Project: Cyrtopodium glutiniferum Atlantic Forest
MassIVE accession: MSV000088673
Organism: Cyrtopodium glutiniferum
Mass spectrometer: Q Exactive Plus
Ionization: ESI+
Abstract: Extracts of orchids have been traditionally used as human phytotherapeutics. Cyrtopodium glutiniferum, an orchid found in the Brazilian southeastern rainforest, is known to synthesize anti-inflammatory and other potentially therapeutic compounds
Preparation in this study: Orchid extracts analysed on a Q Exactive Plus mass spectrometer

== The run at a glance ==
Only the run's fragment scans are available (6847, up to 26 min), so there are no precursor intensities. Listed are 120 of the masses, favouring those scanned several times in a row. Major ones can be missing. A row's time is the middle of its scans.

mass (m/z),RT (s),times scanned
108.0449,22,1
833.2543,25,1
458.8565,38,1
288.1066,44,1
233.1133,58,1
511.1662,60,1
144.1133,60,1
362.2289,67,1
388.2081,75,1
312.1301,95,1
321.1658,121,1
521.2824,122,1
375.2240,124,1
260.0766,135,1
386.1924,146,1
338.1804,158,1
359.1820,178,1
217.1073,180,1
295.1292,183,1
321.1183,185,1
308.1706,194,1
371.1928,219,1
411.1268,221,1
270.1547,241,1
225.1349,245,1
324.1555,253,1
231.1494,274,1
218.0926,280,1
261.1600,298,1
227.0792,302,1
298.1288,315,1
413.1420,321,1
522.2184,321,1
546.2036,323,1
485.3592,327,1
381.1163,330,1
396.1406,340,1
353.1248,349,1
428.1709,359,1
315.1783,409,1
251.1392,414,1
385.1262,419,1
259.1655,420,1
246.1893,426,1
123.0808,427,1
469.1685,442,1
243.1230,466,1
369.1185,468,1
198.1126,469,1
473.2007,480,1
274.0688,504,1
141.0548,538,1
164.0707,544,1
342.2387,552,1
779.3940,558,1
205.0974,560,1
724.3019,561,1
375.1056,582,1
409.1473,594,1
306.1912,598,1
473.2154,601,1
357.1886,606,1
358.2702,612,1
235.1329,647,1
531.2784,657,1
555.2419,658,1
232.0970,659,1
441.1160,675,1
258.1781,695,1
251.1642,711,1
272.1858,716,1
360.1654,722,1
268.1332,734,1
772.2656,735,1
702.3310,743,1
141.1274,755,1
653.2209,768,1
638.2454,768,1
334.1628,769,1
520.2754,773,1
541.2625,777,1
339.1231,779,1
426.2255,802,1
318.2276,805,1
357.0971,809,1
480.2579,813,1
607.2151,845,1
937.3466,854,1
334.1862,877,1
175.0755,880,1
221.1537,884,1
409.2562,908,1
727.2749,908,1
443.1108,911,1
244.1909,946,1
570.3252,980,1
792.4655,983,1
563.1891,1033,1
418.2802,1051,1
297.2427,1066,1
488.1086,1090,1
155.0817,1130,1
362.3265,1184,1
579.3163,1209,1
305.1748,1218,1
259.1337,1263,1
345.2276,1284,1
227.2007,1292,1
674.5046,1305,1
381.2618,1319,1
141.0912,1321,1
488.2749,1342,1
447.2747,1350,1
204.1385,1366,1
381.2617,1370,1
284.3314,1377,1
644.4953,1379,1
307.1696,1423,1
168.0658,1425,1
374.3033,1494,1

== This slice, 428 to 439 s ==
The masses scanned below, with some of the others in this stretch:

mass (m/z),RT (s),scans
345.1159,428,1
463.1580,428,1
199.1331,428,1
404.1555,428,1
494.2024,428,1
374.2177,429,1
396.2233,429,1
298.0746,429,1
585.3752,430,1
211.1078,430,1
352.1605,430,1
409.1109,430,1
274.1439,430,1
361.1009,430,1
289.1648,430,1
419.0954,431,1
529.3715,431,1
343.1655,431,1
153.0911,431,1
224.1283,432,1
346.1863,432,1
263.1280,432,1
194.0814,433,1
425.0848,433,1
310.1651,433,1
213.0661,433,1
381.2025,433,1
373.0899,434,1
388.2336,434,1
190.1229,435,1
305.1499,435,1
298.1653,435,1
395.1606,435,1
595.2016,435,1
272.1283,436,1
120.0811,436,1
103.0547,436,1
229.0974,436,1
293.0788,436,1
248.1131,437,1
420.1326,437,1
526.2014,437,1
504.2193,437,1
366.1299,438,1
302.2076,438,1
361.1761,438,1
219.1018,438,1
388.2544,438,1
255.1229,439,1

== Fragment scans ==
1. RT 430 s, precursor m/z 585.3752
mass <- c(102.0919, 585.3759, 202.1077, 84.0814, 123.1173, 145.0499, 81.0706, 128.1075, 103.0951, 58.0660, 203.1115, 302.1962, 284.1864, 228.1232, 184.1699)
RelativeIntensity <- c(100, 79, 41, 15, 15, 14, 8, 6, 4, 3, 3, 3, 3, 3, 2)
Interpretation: Ion formula probably C30H53N2O9+.
Annotated peaks:
81.0706: C6H9+
84.0814: C5H10N+
102.0919: C5H12NO+
123.1173: C9H15+
128.1075: C7H14NO+
145.0499: C6H9O4+
202.1077: C9H16NO4+
585.3759: precursor
Chance of each structure for C30H52N2O9 [M+H]+:
CC1(C)CC(OC(=O)CCC(=O)OC2CC(C)(C)N(CCOC(=O)CCC(=O)O)C(C)(C)C2)CC(C)(C)N1CCO (in silico) (10%)
not listed (90%)

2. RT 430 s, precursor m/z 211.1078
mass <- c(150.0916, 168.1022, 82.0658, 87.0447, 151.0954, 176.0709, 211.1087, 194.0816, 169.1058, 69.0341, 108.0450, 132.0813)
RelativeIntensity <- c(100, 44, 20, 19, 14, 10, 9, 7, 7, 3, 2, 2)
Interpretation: Ion C10H15N2O3+, likely [M+H]+ of C10H14N2O3; structure open.
Annotated peaks:
82.0658: C5H8N+
87.0447: C4H7O2+
150.0916: C9H12NO+ (CH3NO2 lost)
168.1022: C9H14NO2+ (HNCO lost)
176.0709: C10H10NO2+ (H2O + NH3 lost)
194.0816: C10H12NO3+ (NH3 lost)
211.1087: precursor

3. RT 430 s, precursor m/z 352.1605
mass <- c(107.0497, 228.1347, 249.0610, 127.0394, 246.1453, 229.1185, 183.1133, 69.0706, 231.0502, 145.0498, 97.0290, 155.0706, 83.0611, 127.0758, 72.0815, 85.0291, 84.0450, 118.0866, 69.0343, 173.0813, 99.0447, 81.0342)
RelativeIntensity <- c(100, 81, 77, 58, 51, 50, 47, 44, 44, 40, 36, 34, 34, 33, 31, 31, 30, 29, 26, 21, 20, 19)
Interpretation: Composition C14H26NO9+; not identified further.
Annotated peaks:
69.0343: C4H5O+
69.0706: C5H9+
81.0342: C5H5O+
85.0291: C4H5O2+
97.0290: C5H5O2+
99.0447: C5H7O2+
107.0497: C7H7O+
127.0394: C6H7O3+
127.0758: C7H11O2+
145.0498: C6H9O4+
155.0706: C8H11O3+
173.0813: C8H13O4+
249.0610: C9H13O8+

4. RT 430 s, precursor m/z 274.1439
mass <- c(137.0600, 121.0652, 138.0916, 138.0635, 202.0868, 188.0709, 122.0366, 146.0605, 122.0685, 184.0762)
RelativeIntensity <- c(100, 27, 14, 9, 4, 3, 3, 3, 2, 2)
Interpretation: Ion C16H20NO3+, likely [M+H]+ of C16H19NO3; structure open.
Annotated peaks:
121.0652: C8H9O+
137.0600: C8H9O2+
138.0916: C8H12NO+

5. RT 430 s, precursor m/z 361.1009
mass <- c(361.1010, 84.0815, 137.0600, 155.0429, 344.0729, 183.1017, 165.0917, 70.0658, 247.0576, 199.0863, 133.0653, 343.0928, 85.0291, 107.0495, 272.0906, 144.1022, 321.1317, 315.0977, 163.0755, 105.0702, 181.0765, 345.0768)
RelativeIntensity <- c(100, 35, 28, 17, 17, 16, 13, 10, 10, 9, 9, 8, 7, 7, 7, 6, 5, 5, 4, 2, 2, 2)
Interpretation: Ion C15H18N2NaO7+, likely [M+Na]+ of C15H18N2O7; structure open.
Annotated peaks:
70.0658: C4H8N+
84.0815: C5H10N+
85.0291: C4H5O2+
105.0702: C8H9+
107.0495: C7H7O+
133.0653: C9H9O+
137.0600: C8H9O2+
144.1022: C7H14NO2+
155.0429: C4H8N2NaO3+
163.0755: C10H11O2+
165.0917: C10H13O2+
181.0765: C12H9N2+
183.1017: C10H15O3+
247.0576: C8H11N2O7+
272.0906: C13H15NNaO4+ (C2H3NO3 lost)
361.1010: precursor

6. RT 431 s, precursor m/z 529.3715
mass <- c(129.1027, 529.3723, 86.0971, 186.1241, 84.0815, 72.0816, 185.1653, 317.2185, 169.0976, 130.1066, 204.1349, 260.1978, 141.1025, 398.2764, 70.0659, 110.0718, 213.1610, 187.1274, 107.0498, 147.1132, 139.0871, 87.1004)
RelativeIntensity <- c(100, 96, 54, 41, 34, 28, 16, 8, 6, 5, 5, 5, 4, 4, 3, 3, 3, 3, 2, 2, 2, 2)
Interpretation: Ion C25H49N6O6+, likely [M+H]+ of C25H48N6O6; structure open. Class: Carboxylic acids and derivatives.
Annotated peaks:
72.0816: C4H10N+
84.0815: C5H10N+
86.0971: C5H12N+
129.1027: C6H13N2O+
169.0976: C8H13N2O2+
185.1653: C10H21N2O+
186.1241: C8H16N3O2+
204.1349: C8H18N3O3+
260.1978: C12H26N3O3+
529.3723: precursor

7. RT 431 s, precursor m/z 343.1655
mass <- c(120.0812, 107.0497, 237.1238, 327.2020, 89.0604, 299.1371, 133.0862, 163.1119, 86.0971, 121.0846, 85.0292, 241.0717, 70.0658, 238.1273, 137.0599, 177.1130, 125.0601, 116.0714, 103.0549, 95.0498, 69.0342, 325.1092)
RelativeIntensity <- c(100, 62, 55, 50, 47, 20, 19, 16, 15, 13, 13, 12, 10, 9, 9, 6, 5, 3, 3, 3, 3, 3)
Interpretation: Ion C19H23N2O4+, likely [M+H]+ of C19H22N2O4; structure open.
Annotated peaks:
70.0658: C4H8N+
85.0292: C4H5O2+
86.0971: C5H12N+
107.0497: C7H7O+
120.0812: C8H10N+
125.0601: C7H9O2+
137.0599: C8H9O2+
163.1119: C11H15O+
237.1238: C12H17N2O3+

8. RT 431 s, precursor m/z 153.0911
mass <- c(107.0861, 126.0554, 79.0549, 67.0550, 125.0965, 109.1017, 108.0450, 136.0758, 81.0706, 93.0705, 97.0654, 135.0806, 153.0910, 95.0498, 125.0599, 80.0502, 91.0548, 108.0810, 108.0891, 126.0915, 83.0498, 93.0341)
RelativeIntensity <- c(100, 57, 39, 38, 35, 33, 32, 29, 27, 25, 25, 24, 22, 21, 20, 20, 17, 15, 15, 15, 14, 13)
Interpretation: Composition C9H13O2+; not identified further.
Annotated peaks:
67.0550: C5H7+ (C4H6O2 lost)
79.0549: C6H7+ (C3H6O2 lost)
81.0706: C6H9+ (C3H4O2 lost)
83.0498: C5H7O+ (C4H6O lost)
91.0548: C7H7+ (C2H6O2 lost)
93.0341: C6H5O+ (C3H8O lost)
93.0705: C7H9+ (C2H4O2 lost)
95.0498: C6H7O+ (C3H6O lost)
97.0654: C6H9O+ (C3H4O lost)
107.0861: C8H11+ (CH2O2 lost)
109.1017: C8H13+ (CO2 lost)
125.0599: C7H9O2+ (C2H4 lost)
125.0965: C8H13O+ (CO lost)
135.0806: C9H11O+ (H2O lost)
153.0910: precursor

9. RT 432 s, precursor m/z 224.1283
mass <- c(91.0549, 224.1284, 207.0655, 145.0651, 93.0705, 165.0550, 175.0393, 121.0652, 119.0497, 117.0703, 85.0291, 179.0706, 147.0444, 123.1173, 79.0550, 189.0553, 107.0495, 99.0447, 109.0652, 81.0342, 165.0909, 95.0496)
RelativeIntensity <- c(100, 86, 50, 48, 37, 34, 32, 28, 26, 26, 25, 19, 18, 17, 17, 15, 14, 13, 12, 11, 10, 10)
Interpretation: Composition C12H18NO3+; not identified further.
Annotated peaks:
79.0550: C6H7+
81.0342: C5H5O+
85.0291: C4H5O2+
91.0549: C7H7+
93.0705: C7H9+
95.0496: C6H7O+
99.0447: C5H7O2+
107.0495: C7H7O+
109.0652: C7H9O+
117.0703: C9H9+
119.0497: C8H7O+
121.0652: C8H9O+
123.1173: C9H15+
145.0651: C10H9O+
147.0444: C9H7O2+
165.0550: C9H9O3+ (C3H9N lost)
165.0909: C10H13O2+ (C2H5NO lost)
179.0706: C10H11O3+ (C2H7N lost)
224.1284: precursor

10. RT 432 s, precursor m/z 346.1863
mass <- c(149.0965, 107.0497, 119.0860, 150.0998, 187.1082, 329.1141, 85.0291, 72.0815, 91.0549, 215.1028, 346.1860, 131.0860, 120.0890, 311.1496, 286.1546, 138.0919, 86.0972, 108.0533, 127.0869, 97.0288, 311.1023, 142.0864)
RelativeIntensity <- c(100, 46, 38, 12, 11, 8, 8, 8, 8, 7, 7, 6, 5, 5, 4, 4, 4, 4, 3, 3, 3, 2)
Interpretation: Ion C16H28NO7+, likely [M+NH4]+ of C16H24O7; structure open.
Annotated peaks:
85.0291: C4H5O2+
91.0549: C7H7+
107.0497: C7H7O+
119.0860: C9H11+
131.0860: C10H11+
149.0965: C10H13O+
311.1496: C16H23O6+ (H2O + NH3 lost)
346.1860: precursor
Chance of each structure for C16H24O7 [M+NH4]+:
CC(CO)c1ccc(COC2OC(CO)C(O)C(O)C2O)cc1 (8%)
3-Hydroxy-4-isopropylbenzyl alcohol 3-glucoside, CC(C)c1ccc(CO)cc1OC1OC(CO)C(O)C(O)C1O (3%)
not listed (89%)

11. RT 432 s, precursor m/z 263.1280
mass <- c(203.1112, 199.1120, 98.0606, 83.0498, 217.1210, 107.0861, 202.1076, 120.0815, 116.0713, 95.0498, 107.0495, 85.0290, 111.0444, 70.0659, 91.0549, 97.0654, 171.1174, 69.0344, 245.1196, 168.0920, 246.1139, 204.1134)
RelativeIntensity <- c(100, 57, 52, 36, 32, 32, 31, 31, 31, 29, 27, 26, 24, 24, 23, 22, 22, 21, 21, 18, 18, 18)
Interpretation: Mass differences fit CH2O2 + H2O to 199.1120. Fragments with one fitting formula: 171.1174 C13H15+, 120.0815 C8H10N+, 116.0713 C5H10NO2+, 111.0444 C6H7O2+, 107.0861 C8H11+, 107.0495 C7H7O+, 98.0606 C5H8NO+, 97.0654 C6H9O+, 95.0498 C6H7O+, 91.0549 C7H7+, 85.0290 C4H5O2+, 83.0498 C5H7O+.

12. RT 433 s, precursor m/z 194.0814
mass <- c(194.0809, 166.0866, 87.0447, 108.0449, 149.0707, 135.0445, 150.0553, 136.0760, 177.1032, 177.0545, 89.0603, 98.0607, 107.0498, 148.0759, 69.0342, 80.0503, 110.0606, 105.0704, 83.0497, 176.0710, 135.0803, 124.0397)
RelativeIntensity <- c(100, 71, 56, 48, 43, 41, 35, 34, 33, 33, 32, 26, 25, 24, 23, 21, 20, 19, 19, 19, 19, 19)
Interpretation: Composition C10H12NO3+; not identified further.
Annotated peaks:
69.0342: C4H5O+
80.0503: C5H6N+
83.0497: C5H7O+
87.0447: C4H7O2+
89.0603: C4H9O2+
98.0607: C5H8NO+ (C5H4O2 lost)
105.0704: C8H9+ (C2H3NO3 lost)
107.0498: C7H7O+ (C3H5NO2 lost)
108.0449: C6H6NO+ (C4H6O2 lost)
110.0606: C6H8NO+ (C4H4O2 lost)
124.0397: C6H6NO2+ (C4H6O lost)
135.0445: C8H7O2+ (C2H5NO lost)
135.0803: C9H11O+ (CHNO2 lost)
136.0760: C8H10NO+ (C2H2O2 lost)
148.0759: C9H10NO+ (CH2O2 lost)
150.0553: C8H8NO2+ (C2H4O lost)
166.0866: C9H12NO2+ (CO lost)
176.0710: C10H10NO2+ (H2O lost)
177.0545: C10H9O3+ (NH3 lost)
194.0809: precursor

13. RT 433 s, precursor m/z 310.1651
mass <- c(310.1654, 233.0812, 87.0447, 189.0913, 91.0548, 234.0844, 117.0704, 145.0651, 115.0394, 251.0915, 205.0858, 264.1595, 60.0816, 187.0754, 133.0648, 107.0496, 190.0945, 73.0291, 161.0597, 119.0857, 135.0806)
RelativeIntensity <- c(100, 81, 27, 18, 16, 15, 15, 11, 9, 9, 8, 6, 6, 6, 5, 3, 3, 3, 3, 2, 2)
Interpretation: Composition C16H24NO5+; not identified further.
Annotated peaks:
60.0816: C3H10N+
87.0447: C4H7O2+
91.0548: C7H7+
107.0496: C7H7O+
115.0394: C5H7O3+
117.0704: C9H9+
133.0648: C9H9O+
145.0651: C10H9O+
189.0913: C12H13O2+
205.0858: C12H13O3+
233.0812: C13H13O4+
251.0915: C13H15O5+ (C3H9N lost)
310.1654: precursor

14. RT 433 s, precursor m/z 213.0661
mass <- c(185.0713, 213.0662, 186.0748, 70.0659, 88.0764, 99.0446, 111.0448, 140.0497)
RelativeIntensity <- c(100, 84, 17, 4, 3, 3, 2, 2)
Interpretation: Ion C12H9N2O2+, likely [M+H]+ of C12H8N2O2; structure open.
Annotated peaks:
185.0713: C11H9N2O+ (CO lost)
213.0662: precursor
Chance of each structure for C12H8N2O2 [M+H]+:
9H-pyrido[3,4-b]indole-3-carboxylic acid, O=C(O)c1cc2c(cn1)[nH]c1ccccc12 (24%)
1,6-Phenazinediol, O=c1cccc2[nH]c3c(O)cccc3nc1-2 (5%)
not listed (71%)

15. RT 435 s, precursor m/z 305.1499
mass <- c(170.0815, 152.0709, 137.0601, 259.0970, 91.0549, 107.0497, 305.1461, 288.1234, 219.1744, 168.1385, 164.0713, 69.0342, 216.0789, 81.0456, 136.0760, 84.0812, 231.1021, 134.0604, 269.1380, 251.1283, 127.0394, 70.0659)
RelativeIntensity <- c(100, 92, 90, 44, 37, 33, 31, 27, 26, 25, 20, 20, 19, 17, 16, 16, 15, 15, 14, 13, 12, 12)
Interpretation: Composition C16H21N2O4+; not identified further.
Annotated peaks:
69.0342: C4H5O+
70.0659: C4H8N+
81.0456: C4H5N2+
84.0812: C5H10N+
91.0549: C7H7+
107.0497: C7H7O+
127.0394: C6H7O3+
134.0604: C8H8NO+
136.0760: C8H10NO+
137.0601: C8H9O2+
152.0709: C8H10NO2+
164.0713: C9H10NO2+
168.1385: C10H18NO+
170.0815: C8H12NO3+
216.0789: C13H12O3+•
231.1021: C14H15O3+ (C2H6N2O lost)
251.1283: C14H19O4+ (C2H2N2 lost)
259.0970: C15H15O4+ (CH6N2 lost)
288.1234: C16H18NO4+ (NH3 lost)

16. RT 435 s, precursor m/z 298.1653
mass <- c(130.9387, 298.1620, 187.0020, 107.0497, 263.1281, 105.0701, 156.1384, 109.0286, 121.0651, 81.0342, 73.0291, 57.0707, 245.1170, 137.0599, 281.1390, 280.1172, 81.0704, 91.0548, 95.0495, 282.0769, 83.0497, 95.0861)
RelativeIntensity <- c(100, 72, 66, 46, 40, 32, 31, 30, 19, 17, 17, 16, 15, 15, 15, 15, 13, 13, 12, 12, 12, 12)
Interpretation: Mass differences fit NH3 to 281.1390, H2O + NH3 to 263.1281, C8H13NO5 to 95.0861. Fragments with one fitting formula: 121.0651 C8H9O+, 109.0286 C6H5O2+, 107.0497 C7H7O+, 105.0701 C8H9+, 95.0861 C7H11+, 95.0495 C6H7O+, 91.0548 C7H7+, 83.0497 C5H7O+, 81.0704 C6H9+, 81.0342 C5H5O+, 73.0291 C3H5O2+.

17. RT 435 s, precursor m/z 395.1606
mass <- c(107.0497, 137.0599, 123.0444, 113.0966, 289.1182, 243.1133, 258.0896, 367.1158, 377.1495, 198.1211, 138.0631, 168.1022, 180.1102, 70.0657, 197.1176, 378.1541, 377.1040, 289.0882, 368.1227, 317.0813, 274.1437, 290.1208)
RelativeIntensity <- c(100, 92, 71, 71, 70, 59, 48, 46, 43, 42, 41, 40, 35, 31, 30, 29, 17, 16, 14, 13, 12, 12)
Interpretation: Ion formula probably C22H23N2O5+.
Annotated peaks:
70.0657: C4H8N+
107.0497: C7H7O+
113.0966: C7H13O+
123.0444: C7H7O2+
137.0599: C8H9O2+
168.1022: C9H14NO2+
197.1176: C11H17O3+
243.1133: C14H15N2O2+
258.0896: C15H14O4+•
317.0813: C20H13O4+

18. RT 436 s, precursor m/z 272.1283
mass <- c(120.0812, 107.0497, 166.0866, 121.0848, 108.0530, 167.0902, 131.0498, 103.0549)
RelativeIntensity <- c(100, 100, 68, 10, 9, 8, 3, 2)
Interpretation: Level 2: C16H17NO3 | [M+H]+ | O=C(O)C(Cc1ccccc1)NCc1ccccc1O.
Annotated peaks:
103.0549: C8H7+
107.0497: C7H7O+ (piece *Cc1ccccc1O)
120.0812: C8H10N+ phenylalanine immonium
131.0498: C9H7O+
166.0866: C9H12NO2+ (piece *NC(Cc1ccccc1)C(=O)O)

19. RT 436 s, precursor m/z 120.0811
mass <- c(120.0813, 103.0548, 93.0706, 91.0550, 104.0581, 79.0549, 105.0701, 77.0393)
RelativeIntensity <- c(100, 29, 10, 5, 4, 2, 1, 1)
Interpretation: Composition C8H10N+; not identified further.
Annotated peaks:
79.0549: C6H7+ (C2H3N lost)
91.0550: C7H7+ (CH3N lost)
93.0706: C7H9+ (HCN lost)
103.0548: C8H7+ (NH3 lost)
120.0813: precursor

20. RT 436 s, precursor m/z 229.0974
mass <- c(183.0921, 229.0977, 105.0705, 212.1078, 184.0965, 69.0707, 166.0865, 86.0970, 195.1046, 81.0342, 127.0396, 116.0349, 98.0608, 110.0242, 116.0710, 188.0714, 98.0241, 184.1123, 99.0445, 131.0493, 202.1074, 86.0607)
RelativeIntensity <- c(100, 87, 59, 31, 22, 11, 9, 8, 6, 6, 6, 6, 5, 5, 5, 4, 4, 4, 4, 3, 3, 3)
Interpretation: Composition C13H13N2O2+; not identified further.
Annotated peaks:
69.0707: C5H9+
81.0342: C5H5O+
98.0241: C4H4NO2+
98.0608: C5H8NO+
105.0705: C8H9+
110.0242: C5H4NO2+
183.0921: C12H11N2+ (CH2O2 lost)
188.0714: C11H10NO2+ (C2H3N lost)
229.0977: precursor
Chance of each structure for C13H12N2O2 [M+H]+:
CC1=NC(C(=O)O)Cc2c1[nH]c1ccccc21 (48%)
2-(ethynylamino)-3-(1H-indol-3-yl)propanoic acid, C#CNC(Cc1c[nH]c2ccccc12)C(=O)O (4%)
not listed (48%)

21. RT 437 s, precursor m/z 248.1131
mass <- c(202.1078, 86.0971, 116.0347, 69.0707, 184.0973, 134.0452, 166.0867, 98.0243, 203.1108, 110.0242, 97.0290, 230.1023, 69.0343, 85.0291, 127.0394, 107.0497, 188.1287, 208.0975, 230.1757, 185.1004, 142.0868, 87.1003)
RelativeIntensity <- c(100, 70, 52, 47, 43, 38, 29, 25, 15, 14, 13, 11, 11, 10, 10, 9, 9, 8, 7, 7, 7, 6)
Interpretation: Ion C10H18NO6+, likely [M+H]+ of C10H17NO6; structure open.
Annotated peaks:
69.0343: C4H5O+
69.0707: C5H9+
85.0291: C4H5O2+
86.0971: C5H12N+
97.0290: C5H5O2+
98.0243: C4H4NO2+
107.0497: C7H7O+
110.0242: C5H4NO2+
116.0347: C4H6NO3+
127.0394: C6H7O3+
134.0452: C4H8NO4+
142.0868: C7H12NO2+
166.0867: C9H12NO2+
184.0973: C9H14NO3+ (CH2O2 + H2O lost)
202.1078: C9H16NO4+ (CH2O2 lost)
Chance of each structure for C10H17NO6 [M+H]+:
CCC(C)C(NC(=O)C(O)CC(=O)O)C(=O)O (in silico) (16%)
CCC(C)C(NC(=O)CC(O)C(=O)O)C(=O)O (5%)
not listed (79%)

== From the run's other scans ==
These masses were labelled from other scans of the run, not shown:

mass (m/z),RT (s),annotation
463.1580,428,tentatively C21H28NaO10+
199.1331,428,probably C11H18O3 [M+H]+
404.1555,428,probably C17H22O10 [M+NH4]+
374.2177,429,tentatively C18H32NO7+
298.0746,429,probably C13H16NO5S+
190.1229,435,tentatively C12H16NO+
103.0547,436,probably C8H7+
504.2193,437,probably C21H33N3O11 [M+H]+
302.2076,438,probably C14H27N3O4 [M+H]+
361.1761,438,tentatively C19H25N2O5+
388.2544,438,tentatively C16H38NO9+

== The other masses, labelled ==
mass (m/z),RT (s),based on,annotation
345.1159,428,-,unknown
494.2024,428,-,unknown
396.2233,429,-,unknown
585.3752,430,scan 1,tentatively C30H53N2O9+
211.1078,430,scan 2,probably C10H14N2O3 [M+H]+
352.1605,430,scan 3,C14H26NO9+
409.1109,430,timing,probably [M+Na]+ of the molecule that gives 404.1555 (C17H22O10)
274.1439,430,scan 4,probably C16H19NO3 [M+H]+
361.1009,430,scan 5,probably C15H18N2O7 [M+Na]+
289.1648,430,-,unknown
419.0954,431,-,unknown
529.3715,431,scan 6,probably C25H48N6O6 [M+H]+
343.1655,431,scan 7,probably C19H22N2O4 [M+H]+
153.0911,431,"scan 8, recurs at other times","C9H13O2+ (perhaps background, or a peak's tail)"
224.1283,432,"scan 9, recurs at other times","C12H18NO3+ (perhaps background, or a peak's tail)"
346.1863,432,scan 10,probably C16H24O7 [M+NH4]+
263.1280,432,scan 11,unknown
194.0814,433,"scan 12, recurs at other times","C10H12NO3+ (perhaps background, or a peak's tail)"
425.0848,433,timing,probably [M+K]+ of the molecule that gives 404.1555 (C17H22O10)
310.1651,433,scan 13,C16H24NO5+
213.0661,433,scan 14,probably C12H8N2O2 [M+H]+
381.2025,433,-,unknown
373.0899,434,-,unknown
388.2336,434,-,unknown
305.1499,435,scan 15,C16H21N2O4+
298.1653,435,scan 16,unknown
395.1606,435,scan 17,tentatively C22H23N2O5+
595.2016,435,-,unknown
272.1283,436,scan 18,"putatively O=C(O)C(Cc1ccccc1)NCc1ccccc1O, C16H17NO3 [M+H]+"
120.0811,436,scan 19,C8H10N+
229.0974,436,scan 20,C13H13N2O2+
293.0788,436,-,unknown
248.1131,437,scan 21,probably C10H17NO6 [M+H]+
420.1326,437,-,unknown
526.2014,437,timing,probably [M+Na]+ of the molecule that gives 504.2193 (C21H33N3O11)
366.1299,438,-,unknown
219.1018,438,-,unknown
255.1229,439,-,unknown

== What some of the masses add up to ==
- At 428 s, 3 masses probably come from one molecule, C17H22O10: 404.1555 [M+NH4]+, 409.1109 [M+Na]+ and 425.0848 [M+K]+.
- At 437 s, 2 masses probably come from one molecule, C21H33N3O11: 504.2193 [M+H]+ and 526.2014 [M+Na]+.